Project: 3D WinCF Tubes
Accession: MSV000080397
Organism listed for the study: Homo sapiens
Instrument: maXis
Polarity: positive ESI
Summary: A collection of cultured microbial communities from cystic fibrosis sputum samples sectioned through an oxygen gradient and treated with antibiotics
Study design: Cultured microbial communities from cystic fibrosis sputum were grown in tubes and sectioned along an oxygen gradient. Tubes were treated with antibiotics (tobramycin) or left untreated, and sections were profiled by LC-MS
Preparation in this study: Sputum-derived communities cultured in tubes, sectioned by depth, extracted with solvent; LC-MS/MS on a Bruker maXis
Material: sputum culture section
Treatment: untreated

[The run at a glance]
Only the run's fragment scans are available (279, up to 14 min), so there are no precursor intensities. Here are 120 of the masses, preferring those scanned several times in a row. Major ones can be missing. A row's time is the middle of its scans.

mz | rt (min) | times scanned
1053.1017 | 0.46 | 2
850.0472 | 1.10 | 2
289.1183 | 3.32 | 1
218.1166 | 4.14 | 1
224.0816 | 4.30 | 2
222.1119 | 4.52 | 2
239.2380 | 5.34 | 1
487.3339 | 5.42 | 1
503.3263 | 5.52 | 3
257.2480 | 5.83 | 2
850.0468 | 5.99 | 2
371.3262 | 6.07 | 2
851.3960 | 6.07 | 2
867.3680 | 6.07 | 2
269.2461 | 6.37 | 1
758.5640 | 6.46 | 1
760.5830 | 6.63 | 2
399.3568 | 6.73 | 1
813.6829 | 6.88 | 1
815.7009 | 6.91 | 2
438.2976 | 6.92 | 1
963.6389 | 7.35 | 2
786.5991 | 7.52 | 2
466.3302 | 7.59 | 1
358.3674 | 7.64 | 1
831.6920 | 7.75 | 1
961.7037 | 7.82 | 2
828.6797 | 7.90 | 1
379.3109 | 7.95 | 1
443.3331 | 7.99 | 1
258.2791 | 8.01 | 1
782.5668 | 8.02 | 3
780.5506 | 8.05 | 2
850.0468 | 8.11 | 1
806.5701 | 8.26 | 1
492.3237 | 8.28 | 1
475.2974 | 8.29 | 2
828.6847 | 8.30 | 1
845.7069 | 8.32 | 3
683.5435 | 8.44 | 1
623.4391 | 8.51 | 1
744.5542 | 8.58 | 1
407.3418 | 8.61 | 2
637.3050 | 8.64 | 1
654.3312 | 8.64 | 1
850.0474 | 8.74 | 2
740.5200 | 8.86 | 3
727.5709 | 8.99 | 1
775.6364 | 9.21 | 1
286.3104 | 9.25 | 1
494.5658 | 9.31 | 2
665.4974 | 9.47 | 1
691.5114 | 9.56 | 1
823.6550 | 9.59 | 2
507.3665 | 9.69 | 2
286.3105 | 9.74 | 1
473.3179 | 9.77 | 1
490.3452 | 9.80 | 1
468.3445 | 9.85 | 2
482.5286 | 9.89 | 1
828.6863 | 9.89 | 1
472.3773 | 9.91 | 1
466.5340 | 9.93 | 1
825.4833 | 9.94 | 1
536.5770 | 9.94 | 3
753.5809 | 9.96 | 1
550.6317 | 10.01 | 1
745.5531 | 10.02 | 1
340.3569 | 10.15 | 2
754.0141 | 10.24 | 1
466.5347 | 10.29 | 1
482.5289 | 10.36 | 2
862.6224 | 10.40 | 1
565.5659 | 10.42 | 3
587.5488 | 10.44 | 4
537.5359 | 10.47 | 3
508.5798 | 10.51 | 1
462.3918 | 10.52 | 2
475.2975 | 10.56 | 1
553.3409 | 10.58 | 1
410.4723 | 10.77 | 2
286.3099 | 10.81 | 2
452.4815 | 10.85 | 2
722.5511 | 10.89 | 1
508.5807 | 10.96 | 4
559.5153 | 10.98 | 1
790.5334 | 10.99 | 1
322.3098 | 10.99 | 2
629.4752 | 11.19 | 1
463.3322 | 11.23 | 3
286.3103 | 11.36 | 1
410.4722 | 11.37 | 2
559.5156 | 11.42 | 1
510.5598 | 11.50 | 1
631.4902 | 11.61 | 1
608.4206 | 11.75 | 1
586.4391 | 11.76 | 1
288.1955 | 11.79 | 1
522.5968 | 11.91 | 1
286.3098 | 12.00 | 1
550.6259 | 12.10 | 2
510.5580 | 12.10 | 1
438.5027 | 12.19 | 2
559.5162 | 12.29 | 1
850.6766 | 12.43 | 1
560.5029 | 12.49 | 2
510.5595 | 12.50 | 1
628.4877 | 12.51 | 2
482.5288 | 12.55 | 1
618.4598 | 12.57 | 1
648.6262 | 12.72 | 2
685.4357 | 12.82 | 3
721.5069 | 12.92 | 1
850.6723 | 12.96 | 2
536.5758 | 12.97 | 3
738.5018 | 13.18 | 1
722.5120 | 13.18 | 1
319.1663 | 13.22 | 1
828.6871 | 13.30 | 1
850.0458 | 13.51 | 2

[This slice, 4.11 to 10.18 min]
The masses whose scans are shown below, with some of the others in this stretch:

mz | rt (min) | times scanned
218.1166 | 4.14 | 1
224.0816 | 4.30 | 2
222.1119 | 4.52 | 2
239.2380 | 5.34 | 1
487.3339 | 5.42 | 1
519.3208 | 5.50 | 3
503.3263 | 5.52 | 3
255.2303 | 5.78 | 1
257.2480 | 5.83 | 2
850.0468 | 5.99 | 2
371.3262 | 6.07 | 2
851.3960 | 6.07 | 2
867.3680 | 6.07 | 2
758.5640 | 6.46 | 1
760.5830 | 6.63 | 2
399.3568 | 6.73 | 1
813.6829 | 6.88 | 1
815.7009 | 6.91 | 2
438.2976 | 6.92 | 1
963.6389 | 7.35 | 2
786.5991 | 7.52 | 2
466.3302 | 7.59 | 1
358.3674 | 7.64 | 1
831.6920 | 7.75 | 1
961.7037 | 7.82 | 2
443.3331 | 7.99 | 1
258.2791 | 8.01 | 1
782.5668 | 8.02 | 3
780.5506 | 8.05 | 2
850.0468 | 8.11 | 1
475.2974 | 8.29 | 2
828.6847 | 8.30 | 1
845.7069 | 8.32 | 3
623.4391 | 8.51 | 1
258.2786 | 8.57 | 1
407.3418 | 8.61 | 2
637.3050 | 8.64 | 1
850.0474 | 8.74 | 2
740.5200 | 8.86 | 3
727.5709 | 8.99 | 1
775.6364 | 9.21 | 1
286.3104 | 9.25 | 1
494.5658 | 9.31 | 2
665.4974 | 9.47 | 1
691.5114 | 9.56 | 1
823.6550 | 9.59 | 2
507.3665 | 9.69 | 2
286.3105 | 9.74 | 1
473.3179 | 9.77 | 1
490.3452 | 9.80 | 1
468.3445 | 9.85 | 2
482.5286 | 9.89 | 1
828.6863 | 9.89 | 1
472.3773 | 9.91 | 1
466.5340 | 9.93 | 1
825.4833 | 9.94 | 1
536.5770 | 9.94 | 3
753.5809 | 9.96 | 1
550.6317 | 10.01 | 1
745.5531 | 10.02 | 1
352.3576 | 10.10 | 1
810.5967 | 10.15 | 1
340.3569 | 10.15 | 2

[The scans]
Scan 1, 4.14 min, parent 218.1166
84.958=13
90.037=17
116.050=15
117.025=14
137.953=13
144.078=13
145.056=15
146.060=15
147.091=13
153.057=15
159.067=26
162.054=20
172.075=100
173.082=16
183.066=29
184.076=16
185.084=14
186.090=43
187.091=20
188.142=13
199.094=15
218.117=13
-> C13H16NO2+; most likely C13H15NO2 as [M+H]+. No structure assigned. (p = 0.77).
Annotated peaks: 218.117 C13H16NO2+ (precursor); 186.090 C12H12NO+ (CH4O lost); 172.075 C11H10NO+ (C2H6O lost); 162.054 C9H8NO2+ (C4H8 lost); 146.060 C9H8NO+ (C4H8O lost); 116.050 C8H6N+ (C5H10O2 lost)

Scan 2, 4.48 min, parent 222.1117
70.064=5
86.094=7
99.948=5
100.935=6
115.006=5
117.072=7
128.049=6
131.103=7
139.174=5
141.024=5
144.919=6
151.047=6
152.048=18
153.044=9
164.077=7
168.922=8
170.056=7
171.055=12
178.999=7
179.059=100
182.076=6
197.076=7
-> Tentative composition C12H16NO3+.

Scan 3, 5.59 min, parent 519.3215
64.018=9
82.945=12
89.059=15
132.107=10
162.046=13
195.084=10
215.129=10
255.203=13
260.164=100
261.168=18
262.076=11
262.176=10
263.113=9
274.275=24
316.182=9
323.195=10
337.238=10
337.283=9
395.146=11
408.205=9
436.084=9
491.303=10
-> The ion at 260.164 would be the monomer if this is a proton-bound dimer. By mass alone: 89.059 C4H9O2+, 64.018 C4H2N+. Possible markers: 89.059 (polyethylene glycol unit). No confident formula. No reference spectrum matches.

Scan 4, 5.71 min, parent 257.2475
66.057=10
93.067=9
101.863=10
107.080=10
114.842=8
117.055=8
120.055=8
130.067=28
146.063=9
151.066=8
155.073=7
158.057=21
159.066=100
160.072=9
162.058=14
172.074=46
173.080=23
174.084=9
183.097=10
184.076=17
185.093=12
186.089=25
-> Tentative composition C16H33O2+. Much of the strong signal is not assigned to this ion.

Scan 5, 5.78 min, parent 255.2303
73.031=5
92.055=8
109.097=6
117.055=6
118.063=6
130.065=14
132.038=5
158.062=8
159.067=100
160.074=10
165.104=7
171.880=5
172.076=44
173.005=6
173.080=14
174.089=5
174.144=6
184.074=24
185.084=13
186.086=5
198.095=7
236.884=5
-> No confident formula. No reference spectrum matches.

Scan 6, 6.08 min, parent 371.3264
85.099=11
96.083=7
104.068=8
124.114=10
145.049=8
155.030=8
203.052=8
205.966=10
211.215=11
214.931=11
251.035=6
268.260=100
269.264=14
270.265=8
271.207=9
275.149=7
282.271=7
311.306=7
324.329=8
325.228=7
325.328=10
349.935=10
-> Tentative composition C21H43N2O3+. (p = 0.66).
Annotated peaks: 311.306 C19H39N2O+ (C2H4O2 lost); 268.260 C17H34NO+ (C4H9NO2 lost); 211.215 C13H27N2+ (C8H16O3 lost)

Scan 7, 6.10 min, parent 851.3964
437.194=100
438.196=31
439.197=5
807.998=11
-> Tentative composition C48H60NaO12+. (p = 0.79)

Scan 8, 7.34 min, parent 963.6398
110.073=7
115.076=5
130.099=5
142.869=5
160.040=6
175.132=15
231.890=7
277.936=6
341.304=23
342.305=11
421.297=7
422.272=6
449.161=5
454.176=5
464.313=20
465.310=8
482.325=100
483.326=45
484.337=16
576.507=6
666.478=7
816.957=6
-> Tentative composition C46H97N2O14P2+. This scan alone may not settle the call. (p = 0.67).
Annotated peaks: 666.478 C34H68NO11+; 576.507 C33H71NO4P+; 175.132 C9H19O3+; 115.076 C6H11O2+

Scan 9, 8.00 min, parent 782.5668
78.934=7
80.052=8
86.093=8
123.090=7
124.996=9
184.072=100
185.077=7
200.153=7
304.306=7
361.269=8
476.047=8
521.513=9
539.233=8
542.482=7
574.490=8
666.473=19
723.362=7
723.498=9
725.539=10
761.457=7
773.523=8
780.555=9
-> Probably PC 36:4, C44H80NO8P, as [M+H]+. (p = 0.90).
Annotated peaks: 725.539 C42H78O7P+ (C2H3NO lost); 723.498 C41H72O8P+ (C3H9N lost); 574.490 C33H69NO4P+

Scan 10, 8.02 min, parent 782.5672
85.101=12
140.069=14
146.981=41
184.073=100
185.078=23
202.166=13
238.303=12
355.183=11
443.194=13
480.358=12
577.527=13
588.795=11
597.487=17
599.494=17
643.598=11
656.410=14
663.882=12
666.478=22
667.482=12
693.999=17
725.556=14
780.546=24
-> Probably PC 36:4, C44H80NO8P, as [M+H]+. (p = 0.75).
Annotated peaks: 667.482 C42H68O4P+; 666.478 C38H69NO6P+ (C6H12O2 lost); 643.598 C43H79O3+ (CH2NO5P lost); 480.358 C28H51NO3P+; 140.069 C7H10NO2+; 85.101 C6H13+

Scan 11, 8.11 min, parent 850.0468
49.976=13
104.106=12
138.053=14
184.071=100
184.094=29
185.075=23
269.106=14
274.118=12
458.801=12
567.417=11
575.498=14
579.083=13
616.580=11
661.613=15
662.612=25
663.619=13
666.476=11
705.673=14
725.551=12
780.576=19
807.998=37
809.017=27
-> Precursor loses C3H6 to 807.998. By mass alone: 104.106 C5H14NO+. No confident formula. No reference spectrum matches.

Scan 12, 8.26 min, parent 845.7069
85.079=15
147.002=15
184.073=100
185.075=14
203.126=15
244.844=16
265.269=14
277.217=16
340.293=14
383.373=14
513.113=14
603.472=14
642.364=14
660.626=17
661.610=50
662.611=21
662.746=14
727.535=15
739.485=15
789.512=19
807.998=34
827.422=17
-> Tentative composition C48H98N2O7P+. This scan alone may not settle the call.

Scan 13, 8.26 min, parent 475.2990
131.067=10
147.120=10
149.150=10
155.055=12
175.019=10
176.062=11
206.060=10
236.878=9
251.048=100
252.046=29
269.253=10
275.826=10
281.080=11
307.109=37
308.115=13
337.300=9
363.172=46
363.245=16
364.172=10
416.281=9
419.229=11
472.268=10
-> Tentative composition C28H44O4P+.

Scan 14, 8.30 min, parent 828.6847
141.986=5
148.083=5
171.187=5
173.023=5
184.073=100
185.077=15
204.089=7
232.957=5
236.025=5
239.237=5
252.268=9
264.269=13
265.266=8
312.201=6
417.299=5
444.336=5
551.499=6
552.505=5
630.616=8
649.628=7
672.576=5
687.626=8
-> Lipid: PC O-40:2 (C48H94NO7P, [M+H]+).
Annotated peaks: 687.626 C45H83O4+; 649.628 C46H81O+; 630.616 C42H80NO2+ (C6H15O5P lost); 551.499 C35H67O4+; 417.299 C26H41O4+; 264.269 C18H34N+; 252.268 C17H34N+; 239.237 C16H31O+

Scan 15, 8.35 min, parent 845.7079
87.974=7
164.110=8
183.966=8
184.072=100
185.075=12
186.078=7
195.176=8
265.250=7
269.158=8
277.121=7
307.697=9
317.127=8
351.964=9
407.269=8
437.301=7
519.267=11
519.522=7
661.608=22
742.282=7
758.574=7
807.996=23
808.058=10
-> Comes out with scan 14, and together they fit one molecule, C48H94NO7P, as [M+H]+ there and [M+NH4]+ here. Tentatively the lipid PC O-40:2 (C48H94NO7P, [M+NH4]+). (p = 0.58).
Annotated peaks: 519.522 C34H67N2O+; 265.250 C18H33O+

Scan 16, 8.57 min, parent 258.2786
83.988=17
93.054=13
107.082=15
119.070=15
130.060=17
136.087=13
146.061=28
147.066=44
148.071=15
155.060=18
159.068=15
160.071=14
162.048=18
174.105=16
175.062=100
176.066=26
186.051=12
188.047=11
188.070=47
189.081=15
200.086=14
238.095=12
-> No confident formula. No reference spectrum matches.

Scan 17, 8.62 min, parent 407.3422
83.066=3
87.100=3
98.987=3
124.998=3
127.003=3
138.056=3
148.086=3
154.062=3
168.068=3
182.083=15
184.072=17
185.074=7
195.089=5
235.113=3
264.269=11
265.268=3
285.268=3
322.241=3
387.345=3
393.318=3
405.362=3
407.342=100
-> By mass alone: 138.056 C7H8NO2+, 127.003 C5H3O4+. No confident formula. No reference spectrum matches.

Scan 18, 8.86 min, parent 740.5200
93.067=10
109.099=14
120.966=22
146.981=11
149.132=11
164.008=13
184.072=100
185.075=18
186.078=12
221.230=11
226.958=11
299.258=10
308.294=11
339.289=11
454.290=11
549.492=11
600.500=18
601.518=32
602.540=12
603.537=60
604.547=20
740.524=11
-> Tentative composition C41H75NO8P+. (p = 0.90).
Annotated peaks: 740.524 C41H75NO8P+ (precursor); 603.537 C39H71O4+ (C2H4NO4P lost); 601.518 C39H69O4+ (C2H6NO4P lost); 600.500 C38H66NO4+ (C3H9O4P lost); 454.290 C21H45NO7P+; 339.289 C21H39O3+; 308.294 C20H38NO+; 299.258 C18H35O3+; 149.132 C11H17+; 109.099 C8H13+

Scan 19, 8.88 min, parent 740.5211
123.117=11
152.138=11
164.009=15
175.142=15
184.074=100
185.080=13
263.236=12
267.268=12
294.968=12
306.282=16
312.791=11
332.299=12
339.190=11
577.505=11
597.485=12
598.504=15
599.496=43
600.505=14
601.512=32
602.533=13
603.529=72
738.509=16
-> Tentative composition C41H75NO8P+. (p = 0.89). Likely class: Glycerophospholipids.
Annotated peaks: 600.505 C35H71NO4P+ (C6H4O4 lost); 339.190 C15H32O6P+; 267.268 C18H35O+; 263.236 C18H31O+; 164.009 C4H7NO4P+; 123.117 C9H15+

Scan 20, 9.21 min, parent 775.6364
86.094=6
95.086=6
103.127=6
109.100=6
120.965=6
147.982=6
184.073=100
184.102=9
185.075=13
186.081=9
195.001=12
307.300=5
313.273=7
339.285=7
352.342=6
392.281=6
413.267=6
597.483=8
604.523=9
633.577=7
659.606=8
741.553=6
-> Tentative composition C43H88N2O7P+.
Annotated peaks: 307.300 C21H39O+; 109.100 C8H13+; 95.086 C7H11+

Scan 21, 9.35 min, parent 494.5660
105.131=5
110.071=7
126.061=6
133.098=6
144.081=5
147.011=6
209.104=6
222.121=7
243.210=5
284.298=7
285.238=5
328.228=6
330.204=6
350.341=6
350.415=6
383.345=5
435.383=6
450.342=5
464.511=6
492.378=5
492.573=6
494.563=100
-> Tentative composition C34H72N+. This scan alone may not settle the call.

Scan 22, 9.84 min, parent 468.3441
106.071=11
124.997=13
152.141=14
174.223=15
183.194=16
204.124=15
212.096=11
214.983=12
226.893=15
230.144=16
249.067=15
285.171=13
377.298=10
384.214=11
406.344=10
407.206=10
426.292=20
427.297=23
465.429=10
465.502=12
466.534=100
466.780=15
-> Tentative composition C28H47NNaO3+. This ion alone may not settle the call. Much of the strong signal is not assigned to this ion.

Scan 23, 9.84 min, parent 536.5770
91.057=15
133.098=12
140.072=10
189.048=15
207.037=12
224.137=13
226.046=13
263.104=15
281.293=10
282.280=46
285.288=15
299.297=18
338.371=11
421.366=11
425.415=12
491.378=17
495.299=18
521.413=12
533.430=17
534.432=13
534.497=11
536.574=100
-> Tentative composition C36H74NO+. This scan alone may not settle the call. Much of the strong signal is not assigned to this ion.

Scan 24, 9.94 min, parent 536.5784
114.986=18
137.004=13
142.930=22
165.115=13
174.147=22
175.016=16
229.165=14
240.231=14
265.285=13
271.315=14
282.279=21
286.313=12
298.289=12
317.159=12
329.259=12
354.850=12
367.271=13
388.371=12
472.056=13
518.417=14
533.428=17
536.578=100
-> Tentative composition C36H74NO+. This scan alone may not settle the call. Much of the strong signal is not assigned to this ion.

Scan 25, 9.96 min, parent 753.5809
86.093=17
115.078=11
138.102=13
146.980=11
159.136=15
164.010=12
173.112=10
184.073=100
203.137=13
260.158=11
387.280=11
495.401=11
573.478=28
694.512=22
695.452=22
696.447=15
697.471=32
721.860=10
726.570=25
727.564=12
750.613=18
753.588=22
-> Precursor loses HCN to 726.570. No confident formula. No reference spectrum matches.

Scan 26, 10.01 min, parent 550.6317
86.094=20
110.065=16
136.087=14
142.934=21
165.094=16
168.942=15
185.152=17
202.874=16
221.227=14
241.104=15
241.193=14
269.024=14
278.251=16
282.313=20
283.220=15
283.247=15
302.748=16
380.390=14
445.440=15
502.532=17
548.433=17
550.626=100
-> Tentative composition C38H80N+. This scan alone may not settle the call. Much of the strong signal is not assigned to this ion.

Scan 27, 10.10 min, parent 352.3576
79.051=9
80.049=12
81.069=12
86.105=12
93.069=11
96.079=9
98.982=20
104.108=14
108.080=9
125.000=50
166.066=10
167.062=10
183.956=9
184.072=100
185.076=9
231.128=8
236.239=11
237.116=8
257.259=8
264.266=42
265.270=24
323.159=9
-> By mass alone: 108.080 C7H10N+, 81.069 C6H9+, 80.049 C5H6N+. No confident formula. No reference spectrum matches.

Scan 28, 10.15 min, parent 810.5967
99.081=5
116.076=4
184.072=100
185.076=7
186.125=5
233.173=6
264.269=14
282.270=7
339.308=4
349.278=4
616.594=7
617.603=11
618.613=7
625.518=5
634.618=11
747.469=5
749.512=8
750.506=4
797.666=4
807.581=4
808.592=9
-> Probably PC 38:4, C46H84NO8P, as [M+H]+. (p = 0.75).
Annotated peaks: 617.603 C45H77+; 264.269 C18H34N+; 233.173 C12H25O4+; 99.081 C6H11O+

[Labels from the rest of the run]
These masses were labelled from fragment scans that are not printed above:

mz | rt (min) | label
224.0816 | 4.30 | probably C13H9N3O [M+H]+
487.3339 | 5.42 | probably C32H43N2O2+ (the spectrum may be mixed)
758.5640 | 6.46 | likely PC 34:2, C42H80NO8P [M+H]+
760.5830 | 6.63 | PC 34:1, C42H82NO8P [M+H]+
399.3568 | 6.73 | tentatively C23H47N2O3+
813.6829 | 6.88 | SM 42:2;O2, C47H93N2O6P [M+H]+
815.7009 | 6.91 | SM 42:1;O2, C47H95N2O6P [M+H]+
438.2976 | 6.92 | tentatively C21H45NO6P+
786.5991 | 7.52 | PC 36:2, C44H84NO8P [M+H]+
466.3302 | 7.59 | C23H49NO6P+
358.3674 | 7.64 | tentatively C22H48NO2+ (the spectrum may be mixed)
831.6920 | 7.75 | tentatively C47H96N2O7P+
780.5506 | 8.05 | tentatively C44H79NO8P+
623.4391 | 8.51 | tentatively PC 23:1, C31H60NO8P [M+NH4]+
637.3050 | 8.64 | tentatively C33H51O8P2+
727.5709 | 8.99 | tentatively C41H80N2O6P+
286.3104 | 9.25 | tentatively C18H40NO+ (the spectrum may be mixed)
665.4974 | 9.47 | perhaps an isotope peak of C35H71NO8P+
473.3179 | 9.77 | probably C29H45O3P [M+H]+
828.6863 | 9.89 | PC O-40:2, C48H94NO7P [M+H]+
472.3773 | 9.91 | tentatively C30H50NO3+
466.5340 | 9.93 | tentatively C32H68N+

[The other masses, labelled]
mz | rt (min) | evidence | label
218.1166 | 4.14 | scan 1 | probably C13H15NO2 [M+H]+
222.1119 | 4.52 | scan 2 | tentatively C12H16NO3+
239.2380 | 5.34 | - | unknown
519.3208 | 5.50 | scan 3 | unknown
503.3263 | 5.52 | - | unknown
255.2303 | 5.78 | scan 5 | unknown
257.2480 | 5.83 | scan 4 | tentatively C16H33O2+ (the spectrum may be mixed)
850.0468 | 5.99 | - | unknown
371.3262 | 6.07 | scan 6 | tentatively C21H43N2O3+
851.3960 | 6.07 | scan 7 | tentatively C48H60NaO12+
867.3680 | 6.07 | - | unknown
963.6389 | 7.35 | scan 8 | tentatively C46H97N2O14P2+
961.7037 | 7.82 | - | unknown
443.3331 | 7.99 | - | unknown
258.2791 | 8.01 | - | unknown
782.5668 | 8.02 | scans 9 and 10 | likely PC 36:4, C44H80NO8P [M+H]+
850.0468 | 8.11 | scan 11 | unknown
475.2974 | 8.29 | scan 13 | tentatively C28H44O4P+
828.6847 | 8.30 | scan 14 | PC O-40:2, C48H94NO7P [M+H]+
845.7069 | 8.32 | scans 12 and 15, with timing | probably [M+NH4]+ of the molecule that gives 828.6847 (PC O-40:2)
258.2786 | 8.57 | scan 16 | unknown
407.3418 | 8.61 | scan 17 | unknown
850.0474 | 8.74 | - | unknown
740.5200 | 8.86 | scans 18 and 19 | tentatively C41H75NO8P+
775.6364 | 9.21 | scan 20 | tentatively C43H88N2O7P+
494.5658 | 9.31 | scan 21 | tentatively C34H72N+
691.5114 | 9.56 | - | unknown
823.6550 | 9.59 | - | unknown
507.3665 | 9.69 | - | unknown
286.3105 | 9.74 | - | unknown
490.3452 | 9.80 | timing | probably [M+NH4]+ of the molecule that gives 473.3179 (C29H45O3P)
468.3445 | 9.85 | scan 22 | tentatively C28H47NNaO3+ (the spectrum may be mixed)
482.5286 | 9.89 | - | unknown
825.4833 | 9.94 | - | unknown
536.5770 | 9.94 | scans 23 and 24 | tentatively C36H74NO+ (the spectrum may be mixed)
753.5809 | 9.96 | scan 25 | unknown
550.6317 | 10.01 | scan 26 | tentatively C38H80N+ (the spectrum may be mixed)
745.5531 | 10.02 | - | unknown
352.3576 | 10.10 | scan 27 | unknown
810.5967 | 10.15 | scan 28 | likely PC 38:4, C46H84NO8P [M+H]+
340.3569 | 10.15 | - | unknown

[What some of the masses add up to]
- At 8.30 min, 2 masses probably come from one molecule, PC O-40:2 (C48H94NO7P): 828.6847 [M+H]+ and 845.7069 [M+NH4]+.
- At 9.77 min, 2 masses probably come from one molecule, C29H45O3P: 473.3179 [M+H]+ and 490.3452 [M+NH4]+.